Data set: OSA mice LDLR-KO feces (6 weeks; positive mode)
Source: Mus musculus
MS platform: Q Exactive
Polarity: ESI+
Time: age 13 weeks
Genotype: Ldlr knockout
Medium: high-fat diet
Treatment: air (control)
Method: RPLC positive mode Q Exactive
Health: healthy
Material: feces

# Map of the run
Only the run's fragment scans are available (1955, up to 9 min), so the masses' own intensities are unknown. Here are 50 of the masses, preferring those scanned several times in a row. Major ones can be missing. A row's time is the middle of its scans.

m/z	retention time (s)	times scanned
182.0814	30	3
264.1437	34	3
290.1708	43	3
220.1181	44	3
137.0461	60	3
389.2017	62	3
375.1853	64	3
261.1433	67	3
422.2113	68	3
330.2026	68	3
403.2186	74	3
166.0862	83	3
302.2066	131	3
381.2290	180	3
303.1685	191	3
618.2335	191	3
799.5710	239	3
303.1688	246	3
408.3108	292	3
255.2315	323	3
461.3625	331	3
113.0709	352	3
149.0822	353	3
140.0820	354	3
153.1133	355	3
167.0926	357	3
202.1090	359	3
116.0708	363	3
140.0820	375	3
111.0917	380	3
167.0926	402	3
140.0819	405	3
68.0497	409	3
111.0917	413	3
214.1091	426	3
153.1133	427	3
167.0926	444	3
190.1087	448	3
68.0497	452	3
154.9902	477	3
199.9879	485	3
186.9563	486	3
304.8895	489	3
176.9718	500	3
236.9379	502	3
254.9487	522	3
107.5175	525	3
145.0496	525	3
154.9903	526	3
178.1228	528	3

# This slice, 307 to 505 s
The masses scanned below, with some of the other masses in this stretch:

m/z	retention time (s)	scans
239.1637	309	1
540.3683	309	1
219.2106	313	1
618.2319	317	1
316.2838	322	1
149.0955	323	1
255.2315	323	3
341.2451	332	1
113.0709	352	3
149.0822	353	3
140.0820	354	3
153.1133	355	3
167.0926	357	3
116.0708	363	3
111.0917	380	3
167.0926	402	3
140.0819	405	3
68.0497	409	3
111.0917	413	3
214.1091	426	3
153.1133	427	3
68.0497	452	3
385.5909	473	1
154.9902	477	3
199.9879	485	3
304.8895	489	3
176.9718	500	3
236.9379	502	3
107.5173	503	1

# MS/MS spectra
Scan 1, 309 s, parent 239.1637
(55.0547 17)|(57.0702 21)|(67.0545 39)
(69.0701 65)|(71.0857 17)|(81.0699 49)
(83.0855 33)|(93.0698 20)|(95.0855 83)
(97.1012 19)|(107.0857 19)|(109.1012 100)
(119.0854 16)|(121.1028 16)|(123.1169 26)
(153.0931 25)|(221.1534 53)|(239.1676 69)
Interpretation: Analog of FA 18:3;O; mass difference -56.0626, -C4H8. So [M+H]+ of C14H22O3. The formula is firmer than the structure.
Peak assignments:
m/z 55.0547 C4H7+
m/z 57.0702 C4H9+
m/z 67.0545 C5H7+
m/z 69.0701 C5H9+
m/z 71.0857 C5H11+
m/z 81.0699 C6H9+
m/z 83.0855 C6H11+
m/z 93.0698 C7H9+
m/z 95.0855 C7H11+
m/z 97.1012 C7H13+
m/z 107.0857 C8H11+
m/z 109.1012 C8H13+
m/z 119.0854 C9H11+
m/z 123.1169 C9H15+
m/z 221.1534 C14H21O2+ (H2O lost)

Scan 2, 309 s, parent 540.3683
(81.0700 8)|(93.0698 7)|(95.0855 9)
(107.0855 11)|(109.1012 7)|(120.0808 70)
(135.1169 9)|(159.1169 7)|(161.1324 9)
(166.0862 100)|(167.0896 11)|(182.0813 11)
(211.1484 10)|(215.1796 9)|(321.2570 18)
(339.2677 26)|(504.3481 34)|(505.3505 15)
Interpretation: [M+H]+ of Phe-DCA (C33H49NO5); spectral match. CC(CCC(=O)NC(Cc1ccccc1)C(=O)O)C1CCC2C3CCC4CC(O)CCC4(C)C3CC(O)C12C The isomer Phe-HDCA (CC(CCC(=O)NC(Cc1ccccc1)C(=O)O)C1CCC2C3CC(O)C4CC(O)CCC4(C)C3CCC12C) fits about as well.
Peak assignments:
m/z 81.0700 C6H9+
m/z 93.0698 C7H9+
m/z 95.0855 C7H11+
m/z 107.0855 C8H11+
m/z 109.1012 C8H13+
m/z 120.0808 C8H10N+
m/z 135.1169 C10H15+
m/z 159.1169 C12H15+
m/z 161.1324 C12H17+
m/z 166.0862 C9H12NO2+
m/z 211.1484 C16H19+
m/z 215.1796 C16H23+
m/z 321.2570 C24H33+
m/z 339.2677 C24H35O+
m/z 504.3481 C33H46NO3+ (2 H2O lost)

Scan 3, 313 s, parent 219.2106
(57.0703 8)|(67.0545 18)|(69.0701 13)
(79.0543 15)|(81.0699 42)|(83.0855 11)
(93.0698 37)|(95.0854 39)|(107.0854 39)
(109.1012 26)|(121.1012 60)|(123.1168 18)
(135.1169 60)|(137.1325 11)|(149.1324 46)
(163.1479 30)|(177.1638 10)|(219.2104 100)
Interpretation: Ion formula C16H27+; adduct and structure open.
Peak assignments:
m/z 57.0703 C4H9+
m/z 67.0545 C5H7+
m/z 69.0701 C5H9+
m/z 79.0543 C6H7+
m/z 81.0699 C6H9+
m/z 83.0855 C6H11+
m/z 93.0698 C7H9+
m/z 95.0854 C7H11+
m/z 107.0854 C8H11+
m/z 109.1012 C8H13+
m/z 121.1012 C9H13+ (C7H14 lost)
m/z 123.1168 C9H15+ (C7H12 lost)
m/z 135.1169 C10H15+ (C6H12 lost)
m/z 137.1325 C10H17+ (C6H10 lost)
m/z 149.1324 C11H17+ (C5H10 lost)
m/z 163.1479 C12H19+ (C4H8 lost)
m/z 177.1638 C13H21+ (C3H6 lost)
m/z 219.2104 C16H27+ precursor

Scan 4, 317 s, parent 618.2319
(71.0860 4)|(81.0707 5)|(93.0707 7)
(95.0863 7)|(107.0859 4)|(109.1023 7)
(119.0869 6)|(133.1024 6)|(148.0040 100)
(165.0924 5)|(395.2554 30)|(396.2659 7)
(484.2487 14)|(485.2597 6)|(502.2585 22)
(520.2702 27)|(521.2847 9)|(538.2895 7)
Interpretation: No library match. No confident formula. Small ions: 109.1023 C8H13+, 95.0863 C7H11+, 93.0707 C7H9+, 81.0707 C6H9+.

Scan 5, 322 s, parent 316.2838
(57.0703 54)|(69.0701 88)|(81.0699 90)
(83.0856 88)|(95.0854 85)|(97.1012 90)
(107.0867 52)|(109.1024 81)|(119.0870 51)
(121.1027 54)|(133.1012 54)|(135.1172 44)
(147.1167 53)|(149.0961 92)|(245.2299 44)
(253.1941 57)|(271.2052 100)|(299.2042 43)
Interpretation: Likely formula C18H34O3 ([M+NH4]+, ion C18H38NO3+). This scan alone may not settle the call.
Peak assignments:
m/z 57.0703 C4H9+
m/z 69.0701 C5H9+
m/z 81.0699 C6H9+
m/z 83.0856 C6H11+
m/z 95.0854 C7H11+
m/z 97.1012 C7H13+
m/z 107.0867 C8H11+
m/z 133.1012 C10H13+
m/z 135.1172 C10H15+
m/z 147.1167 C11H15+
m/z 149.0961 C10H13O+

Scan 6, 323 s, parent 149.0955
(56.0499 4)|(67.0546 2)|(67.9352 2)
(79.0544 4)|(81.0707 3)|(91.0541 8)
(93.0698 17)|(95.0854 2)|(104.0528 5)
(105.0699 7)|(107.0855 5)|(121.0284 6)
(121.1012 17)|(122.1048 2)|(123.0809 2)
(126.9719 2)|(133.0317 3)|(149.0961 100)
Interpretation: Ion formula C10H13O+; adduct and structure open.
Possible structures for C10H12O [M+H]+ (probability):
Mesitaldehyde, Cc1cc(C)c(C=O)c(C)c1 10%
Cuminaldehyde, CC(C)c1ccc(C=O)cc1 3%
2,4,5-trimethylbenzaldehyde, Cc1cc(C)c(C=O)cc1C 3%
none of these 84%
Peak assignments:
m/z 67.0546 C5H7+ (C5H6O lost)
m/z 79.0544 C6H7+ (C4H6O lost)
m/z 81.0707 C6H9+ (C4H4O lost)
m/z 91.0541 C7H7+ (C3H6O lost)
m/z 93.0698 C7H9+ (C3H4O lost)
m/z 95.0854 C7H11+ (C3H2O lost)
m/z 105.0699 C8H9+ (C2H4O lost)
m/z 107.0855 C8H11+ (C2H2O lost)
m/z 121.1012 C9H13+ (CO lost)
m/z 123.0809 C8H11O+ (C2H2 lost)
m/z 149.0961 C10H13O+ precursor

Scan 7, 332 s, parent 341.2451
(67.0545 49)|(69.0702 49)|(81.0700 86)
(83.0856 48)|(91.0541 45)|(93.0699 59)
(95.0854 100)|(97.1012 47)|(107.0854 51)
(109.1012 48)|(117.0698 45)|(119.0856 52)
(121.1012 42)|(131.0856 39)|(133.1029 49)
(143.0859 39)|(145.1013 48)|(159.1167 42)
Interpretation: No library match. No confident formula. Small ions: 159.1167 C12H15+, 145.1013 C11H13+, 131.0856 C10H11+, 121.1012 C9H13+, 119.0856 C9H11+, 117.0698 C9H9+, 109.1012 C8H13+, 107.0854 C8H11+, 97.1012 C7H13+, 95.0854 C7H11+, 93.0699 C7H9+, 91.0541 C7H7+, 83.0856 C6H11+, 81.0700 C6H9+, 69.0702 C5H9+, 67.0545 C5H7+. Often a marker: 91.0541 (benzyl or tropylium); isomers are possible.

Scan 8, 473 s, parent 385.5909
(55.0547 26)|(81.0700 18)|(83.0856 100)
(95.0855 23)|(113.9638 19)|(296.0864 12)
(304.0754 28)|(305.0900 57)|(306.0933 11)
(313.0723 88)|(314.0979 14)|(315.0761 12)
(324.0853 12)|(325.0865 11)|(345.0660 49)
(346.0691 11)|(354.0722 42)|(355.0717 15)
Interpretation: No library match. No confident formula. Small ions: 95.0855 C7H11+, 83.0856 C6H11+, 81.0700 C6H9+, 55.0547 C4H7+.

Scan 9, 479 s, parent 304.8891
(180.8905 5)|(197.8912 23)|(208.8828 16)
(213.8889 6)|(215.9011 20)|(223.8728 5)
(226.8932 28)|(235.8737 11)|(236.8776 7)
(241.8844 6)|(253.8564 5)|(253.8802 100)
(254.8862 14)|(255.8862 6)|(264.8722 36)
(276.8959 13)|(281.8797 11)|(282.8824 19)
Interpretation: Likely inorganic or metal-containing ion.

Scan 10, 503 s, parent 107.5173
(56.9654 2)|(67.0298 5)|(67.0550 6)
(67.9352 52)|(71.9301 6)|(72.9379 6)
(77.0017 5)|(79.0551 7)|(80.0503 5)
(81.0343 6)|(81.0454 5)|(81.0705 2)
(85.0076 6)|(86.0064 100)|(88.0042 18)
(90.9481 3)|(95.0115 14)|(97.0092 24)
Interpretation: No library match. No confident formula.

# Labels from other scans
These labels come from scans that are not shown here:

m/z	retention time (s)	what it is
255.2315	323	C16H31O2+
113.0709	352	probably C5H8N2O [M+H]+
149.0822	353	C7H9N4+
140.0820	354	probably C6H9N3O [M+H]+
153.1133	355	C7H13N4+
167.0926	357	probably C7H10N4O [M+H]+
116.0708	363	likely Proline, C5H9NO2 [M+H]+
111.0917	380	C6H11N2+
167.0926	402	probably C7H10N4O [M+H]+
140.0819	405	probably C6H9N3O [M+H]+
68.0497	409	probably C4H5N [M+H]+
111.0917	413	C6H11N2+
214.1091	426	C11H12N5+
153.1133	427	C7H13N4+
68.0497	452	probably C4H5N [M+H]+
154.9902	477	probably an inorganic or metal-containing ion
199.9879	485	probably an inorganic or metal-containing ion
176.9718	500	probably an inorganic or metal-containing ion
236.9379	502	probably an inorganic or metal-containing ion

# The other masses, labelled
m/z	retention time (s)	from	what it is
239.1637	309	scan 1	probably C14H22O3 [M+H]+
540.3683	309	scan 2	putatively Phe-DCA or an isomer, C33H49NO5 [M+H]+
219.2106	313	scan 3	C16H27+
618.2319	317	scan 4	unknown
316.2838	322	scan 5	probably C18H34O3 [M+NH4]+
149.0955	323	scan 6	C10H13O+
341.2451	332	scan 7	unknown
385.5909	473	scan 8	unknown
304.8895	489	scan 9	probably an inorganic or metal-containing ion
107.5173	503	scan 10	unknown